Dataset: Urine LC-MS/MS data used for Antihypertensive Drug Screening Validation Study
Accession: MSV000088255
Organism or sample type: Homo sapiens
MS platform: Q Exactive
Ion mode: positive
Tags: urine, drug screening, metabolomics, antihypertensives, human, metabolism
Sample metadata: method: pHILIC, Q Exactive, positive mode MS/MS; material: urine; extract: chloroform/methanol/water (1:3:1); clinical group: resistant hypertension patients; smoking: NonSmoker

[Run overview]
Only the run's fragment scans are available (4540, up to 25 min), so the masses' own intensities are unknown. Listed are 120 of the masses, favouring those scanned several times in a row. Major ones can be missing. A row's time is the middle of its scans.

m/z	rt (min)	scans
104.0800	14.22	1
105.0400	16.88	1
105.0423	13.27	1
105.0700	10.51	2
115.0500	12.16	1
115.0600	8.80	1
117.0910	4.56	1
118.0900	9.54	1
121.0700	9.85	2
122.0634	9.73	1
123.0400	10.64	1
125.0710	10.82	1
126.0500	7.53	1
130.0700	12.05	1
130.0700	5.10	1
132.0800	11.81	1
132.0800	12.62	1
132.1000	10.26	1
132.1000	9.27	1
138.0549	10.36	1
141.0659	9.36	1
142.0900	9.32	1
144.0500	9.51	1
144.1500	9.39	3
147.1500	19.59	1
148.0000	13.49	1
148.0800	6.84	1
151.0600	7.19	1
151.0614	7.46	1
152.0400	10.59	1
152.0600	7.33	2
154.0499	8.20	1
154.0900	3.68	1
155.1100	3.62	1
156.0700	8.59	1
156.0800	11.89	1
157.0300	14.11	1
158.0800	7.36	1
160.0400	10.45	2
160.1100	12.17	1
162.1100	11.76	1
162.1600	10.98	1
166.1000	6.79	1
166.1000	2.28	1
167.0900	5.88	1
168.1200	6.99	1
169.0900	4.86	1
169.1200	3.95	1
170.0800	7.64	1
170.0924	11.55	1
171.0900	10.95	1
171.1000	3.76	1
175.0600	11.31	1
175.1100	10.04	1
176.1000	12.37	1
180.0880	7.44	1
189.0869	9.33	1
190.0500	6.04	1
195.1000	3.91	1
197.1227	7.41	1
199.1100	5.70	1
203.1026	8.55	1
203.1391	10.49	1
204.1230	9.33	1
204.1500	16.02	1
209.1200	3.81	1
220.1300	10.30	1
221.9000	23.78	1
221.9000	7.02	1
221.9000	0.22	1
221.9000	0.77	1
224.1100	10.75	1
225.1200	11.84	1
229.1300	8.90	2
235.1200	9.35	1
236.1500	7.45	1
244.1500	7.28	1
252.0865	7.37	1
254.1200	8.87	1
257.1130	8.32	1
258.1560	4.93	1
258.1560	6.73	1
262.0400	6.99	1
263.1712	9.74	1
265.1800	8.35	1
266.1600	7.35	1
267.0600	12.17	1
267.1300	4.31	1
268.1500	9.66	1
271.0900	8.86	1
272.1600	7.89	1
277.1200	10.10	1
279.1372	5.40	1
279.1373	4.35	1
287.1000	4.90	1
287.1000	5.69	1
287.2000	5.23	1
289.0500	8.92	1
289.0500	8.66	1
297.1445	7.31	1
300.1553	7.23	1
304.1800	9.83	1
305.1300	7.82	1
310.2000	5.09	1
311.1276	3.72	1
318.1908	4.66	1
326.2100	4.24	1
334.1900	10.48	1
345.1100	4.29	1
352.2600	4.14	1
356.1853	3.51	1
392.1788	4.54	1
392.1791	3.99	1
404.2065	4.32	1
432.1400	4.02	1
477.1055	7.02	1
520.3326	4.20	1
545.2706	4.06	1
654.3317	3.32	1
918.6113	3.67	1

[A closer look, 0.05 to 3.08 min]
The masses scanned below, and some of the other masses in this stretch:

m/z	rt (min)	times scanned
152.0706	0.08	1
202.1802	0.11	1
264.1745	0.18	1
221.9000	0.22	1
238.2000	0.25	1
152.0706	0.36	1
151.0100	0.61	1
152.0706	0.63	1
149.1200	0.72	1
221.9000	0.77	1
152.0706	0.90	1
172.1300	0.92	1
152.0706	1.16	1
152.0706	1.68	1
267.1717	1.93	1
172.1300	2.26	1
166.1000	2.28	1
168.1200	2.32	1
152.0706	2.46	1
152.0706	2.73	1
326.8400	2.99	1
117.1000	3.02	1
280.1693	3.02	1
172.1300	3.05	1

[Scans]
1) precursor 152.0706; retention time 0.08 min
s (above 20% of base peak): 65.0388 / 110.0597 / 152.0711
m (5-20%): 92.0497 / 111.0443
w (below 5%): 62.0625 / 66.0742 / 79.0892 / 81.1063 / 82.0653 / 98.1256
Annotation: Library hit: Acetaminophen; C8H9NO2; [M+H]+; CC(=O)Nc1ccc(O)cc1. Ambiguous: 3-Acetamidophenol (CC(=O)Nc1cccc(O)c1) fits too.
Peak assignments: 152.0711 precursor; 111.0443 C6H7O2+ (loss of C2H3N); 110.0597 C6H8NO+ (loss of C2H2O); 92.0497 C6H6N+ (loss of C2H4O2); 82.0653 C5H8N+ (loss of C3H2O2); 65.0388 C5H5+ (loss of C3H5NO2)

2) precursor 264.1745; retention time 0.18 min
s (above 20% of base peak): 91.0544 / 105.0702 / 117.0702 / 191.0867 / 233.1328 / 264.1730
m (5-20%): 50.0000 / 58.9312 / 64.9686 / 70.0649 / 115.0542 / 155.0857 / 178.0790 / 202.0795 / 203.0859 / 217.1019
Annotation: Low-mass fragments fit 155.0857 C12H11+, 117.0702 C9H9+, 115.0542 C9H7+, 105.0702 C8H9+, 91.0544 C7H7+, 70.0649 C4H8N+. Often a marker: 91.0544 (benzyl or tropylium); isomers are possible. No formula scored well. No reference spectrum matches.

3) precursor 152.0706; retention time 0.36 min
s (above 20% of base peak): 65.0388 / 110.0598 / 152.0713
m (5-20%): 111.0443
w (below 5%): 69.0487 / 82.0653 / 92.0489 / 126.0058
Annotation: [M+H]+, C8H9NO2, CC(=O)Nc1ccc(O)cc1, Acetaminophen [level 2] The spectrum does not separate it from 2-Acetamidophenol (CC(=O)Nc1ccccc1O). Compound class: Benzenoids > Phenols.
Peak assignments: 152.0713 precursor; 111.0443 C6H7O2+ (loss of C2H3N); 110.0598 C6H8NO+ (loss of C2H2O); 92.0489 C6H6N+ (loss of C2H4O2); 82.0653 C5H8N+ (loss of C3H2O2); 65.0388 C5H5+ (loss of C3H5NO2)

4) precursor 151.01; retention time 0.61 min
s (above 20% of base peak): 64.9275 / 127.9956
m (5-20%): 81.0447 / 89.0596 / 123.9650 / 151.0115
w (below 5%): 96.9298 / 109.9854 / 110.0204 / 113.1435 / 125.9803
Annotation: No formula scored well. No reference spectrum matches.

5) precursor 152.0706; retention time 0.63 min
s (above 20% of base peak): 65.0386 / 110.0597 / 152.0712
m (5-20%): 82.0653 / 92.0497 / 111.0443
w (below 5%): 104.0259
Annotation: Neutral formula C8H9NO2 ([M+H]+); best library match Acetaminophen, SMILES CC(=O)Nc1ccc(O)cc1. Ambiguous: 2-Acetamidophenol (CC(=O)Nc1ccccc1O) fits too. (Phenols).
Peak assignments: 152.0712 precursor; 111.0443 C6H7O2+ (loss of C2H3N); 110.0597 C6H8NO+ (loss of C2H2O); 92.0497 C6H6N+ (loss of C2H4O2); 82.0653 C5H8N+ (loss of C3H2O2); 65.0386 C5H5+ (loss of C3H5NO2)

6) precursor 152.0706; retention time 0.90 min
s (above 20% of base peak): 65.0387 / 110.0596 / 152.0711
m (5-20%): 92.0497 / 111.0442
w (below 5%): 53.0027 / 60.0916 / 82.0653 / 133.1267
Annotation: Level 2: Acetaminophen | C8H9NO2 | [M+H]+ | CC(=O)Nc1ccc(O)cc1 The spectrum does not separate it from 2-Acetamidophenol (CC(=O)Nc1ccccc1O). Compound class: Benzenoids / Phenols.
Peak assignments: 152.0711 precursor; 111.0442 C6H7O2+ (loss of C2H3N); 110.0596 C6H8NO+ (loss of C2H2O); 92.0497 C6H6N+ (loss of C2H4O2); 82.0653 C5H8N+ (loss of C3H2O2); 65.0387 C5H5+ (loss of C3H5NO2)

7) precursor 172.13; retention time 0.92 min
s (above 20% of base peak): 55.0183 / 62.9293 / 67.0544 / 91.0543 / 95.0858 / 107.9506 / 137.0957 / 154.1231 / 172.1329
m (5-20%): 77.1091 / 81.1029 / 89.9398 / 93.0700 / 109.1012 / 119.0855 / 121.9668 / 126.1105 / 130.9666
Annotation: No formula scored well. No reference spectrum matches.

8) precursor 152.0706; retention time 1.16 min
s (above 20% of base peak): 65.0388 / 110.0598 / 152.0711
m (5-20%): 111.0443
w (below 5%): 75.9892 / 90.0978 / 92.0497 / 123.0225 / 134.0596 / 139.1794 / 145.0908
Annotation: Putatively Acetaminophen (C8H9NO2, [M+H]+): CC(=O)Nc1ccc(O)cc1 Alternative with the same formula: 3-Acetamidophenol (CC(=O)Nc1cccc(O)c1).
Peak assignments: 152.0711 precursor; 134.0596 C8H8NO+ (loss of H2O); 111.0443 C6H7O2+ (loss of C2H3N); 110.0598 C6H8NO+ (loss of C2H2O); 92.0497 C6H6N+ (loss of C2H4O2); 65.0388 C5H5+ (loss of C3H5NO2)

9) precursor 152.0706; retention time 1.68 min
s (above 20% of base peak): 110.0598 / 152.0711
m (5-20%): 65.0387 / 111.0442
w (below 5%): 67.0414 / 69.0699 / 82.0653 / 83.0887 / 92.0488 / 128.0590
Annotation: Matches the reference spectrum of Acetaminophen. Formula C8H9NO2, ion [M+H]+, structure CC(=O)Nc1ccc(O)cc1. The isomer 3-Acetamidophenol (CC(=O)Nc1cccc(O)c1) fits about as well. (Benzenoids > Phenols).
Peak assignments: 152.0711 precursor; 111.0442 C6H7O2+ (loss of C2H3N); 110.0598 C6H8NO+ (loss of C2H2O); 92.0488 C6H6N+ (loss of C2H4O2); 82.0653 C5H8N+ (loss of C3H2O2); 65.0387 C5H5+ (loss of C3H5NO2)

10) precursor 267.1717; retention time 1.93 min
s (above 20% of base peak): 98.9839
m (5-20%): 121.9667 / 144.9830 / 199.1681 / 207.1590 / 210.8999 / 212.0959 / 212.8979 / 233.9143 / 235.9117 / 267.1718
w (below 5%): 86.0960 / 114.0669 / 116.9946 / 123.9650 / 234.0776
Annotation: No formula scored well. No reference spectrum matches.

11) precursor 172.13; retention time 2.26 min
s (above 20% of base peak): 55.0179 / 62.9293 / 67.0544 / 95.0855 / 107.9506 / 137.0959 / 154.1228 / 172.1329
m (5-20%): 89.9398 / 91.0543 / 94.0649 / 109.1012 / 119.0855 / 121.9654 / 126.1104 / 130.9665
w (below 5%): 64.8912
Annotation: No formula scored well. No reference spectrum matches.

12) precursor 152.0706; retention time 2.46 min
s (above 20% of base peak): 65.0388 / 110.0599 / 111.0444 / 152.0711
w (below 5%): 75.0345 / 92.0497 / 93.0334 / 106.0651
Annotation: [M+H]+, C8H9NO2, c1cc(NC(C)=O)ccc1O, Acetaminophen [level 2] Could also be 2-Acetamidophenol (CC(=O)Nc1ccccc1O). Class: Phenols.
Peak assignments: 152.0711 precursor; 111.0444 C6H7O2+ (loss of C2H3N); 110.0599 C6H8NO+ (loss of C2H2O); 93.0334 C6H5O+ (loss of C2H5NO); 92.0497 C6H6N+ (loss of C2H4O2); 65.0388 C5H5+ (loss of C3H5NO2)

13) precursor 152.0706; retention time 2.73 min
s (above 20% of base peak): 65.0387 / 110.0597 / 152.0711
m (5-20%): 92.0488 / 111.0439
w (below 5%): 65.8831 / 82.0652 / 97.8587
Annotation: [M+H]+ of Acetaminophen (C8H9NO2); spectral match. CC(=O)Nc1ccc(O)cc1 The spectrum does not separate it from 2-Acetamidophenol (CC(=O)Nc1ccccc1O). (Benzenoids > Phenols).
Peak assignments: 152.0711 precursor; 111.0439 C6H7O2+ (loss of C2H3N); 110.0597 C6H8NO+ (loss of C2H2O); 92.0488 C6H6N+ (loss of C2H4O2); 82.0652 C5H8N+ (loss of C3H2O2); 65.0387 C5H5+ (loss of C3H5NO2)

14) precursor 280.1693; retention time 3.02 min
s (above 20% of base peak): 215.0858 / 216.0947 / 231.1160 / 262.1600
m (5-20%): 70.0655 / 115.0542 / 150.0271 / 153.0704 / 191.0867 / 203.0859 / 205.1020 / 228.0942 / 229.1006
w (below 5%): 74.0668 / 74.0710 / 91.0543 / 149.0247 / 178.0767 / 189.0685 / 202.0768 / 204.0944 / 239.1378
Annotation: Low-mass fragments fit 153.0704 C12H9+, 115.0542 C9H7+, 70.0655 C4H8N+. No formula scored well. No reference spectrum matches.

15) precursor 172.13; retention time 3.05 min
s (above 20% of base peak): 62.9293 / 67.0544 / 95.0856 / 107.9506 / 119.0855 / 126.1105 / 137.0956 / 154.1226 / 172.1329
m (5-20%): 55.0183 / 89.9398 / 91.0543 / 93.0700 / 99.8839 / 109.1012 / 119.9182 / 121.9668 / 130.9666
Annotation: No formula scored well. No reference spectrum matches.

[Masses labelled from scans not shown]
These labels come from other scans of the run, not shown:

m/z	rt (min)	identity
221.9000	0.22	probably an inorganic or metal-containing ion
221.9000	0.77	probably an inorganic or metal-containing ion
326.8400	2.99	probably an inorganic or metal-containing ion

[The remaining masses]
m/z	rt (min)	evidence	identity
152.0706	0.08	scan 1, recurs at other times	putatively Acetaminophen or an isomer, C8H9NO2 [M+H]+ (perhaps background, or a peak's tail)
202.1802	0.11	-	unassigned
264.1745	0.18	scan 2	unassigned
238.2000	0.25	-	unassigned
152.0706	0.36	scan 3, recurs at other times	putatively Acetaminophen or an isomer, C8H9NO2 [M+H]+ (perhaps background, or a peak's tail)
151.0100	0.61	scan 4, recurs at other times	unassigned (perhaps background, or a peak's tail)
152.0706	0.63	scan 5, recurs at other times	putatively Acetaminophen or an isomer, C8H9NO2 [M+H]+ (perhaps background, or a peak's tail)
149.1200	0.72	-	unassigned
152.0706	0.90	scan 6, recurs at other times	putatively Acetaminophen or an isomer, C8H9NO2 [M+H]+ (perhaps background, or a peak's tail)
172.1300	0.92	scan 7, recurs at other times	unassigned (perhaps background, or a peak's tail)
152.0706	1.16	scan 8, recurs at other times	putatively Acetaminophen or an isomer, C8H9NO2 [M+H]+ (perhaps background, or a peak's tail)
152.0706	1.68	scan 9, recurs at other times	putatively Acetaminophen or an isomer, C8H9NO2 [M+H]+ (perhaps background, or a peak's tail)
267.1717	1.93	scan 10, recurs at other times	unassigned (perhaps background, or a peak's tail)
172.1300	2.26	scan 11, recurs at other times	unassigned (perhaps background, or a peak's tail)
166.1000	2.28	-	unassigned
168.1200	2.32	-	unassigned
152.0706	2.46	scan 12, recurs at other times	putatively Acetaminophen or an isomer, C8H9NO2 [M+H]+ (perhaps background, or a peak's tail)
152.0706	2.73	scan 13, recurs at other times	putatively Acetaminophen or an isomer, C8H9NO2 [M+H]+ (perhaps background, or a peak's tail)
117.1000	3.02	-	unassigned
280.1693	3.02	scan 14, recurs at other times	unassigned (perhaps background, or a peak's tail)
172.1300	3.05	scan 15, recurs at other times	unassigned (perhaps background, or a peak's tail)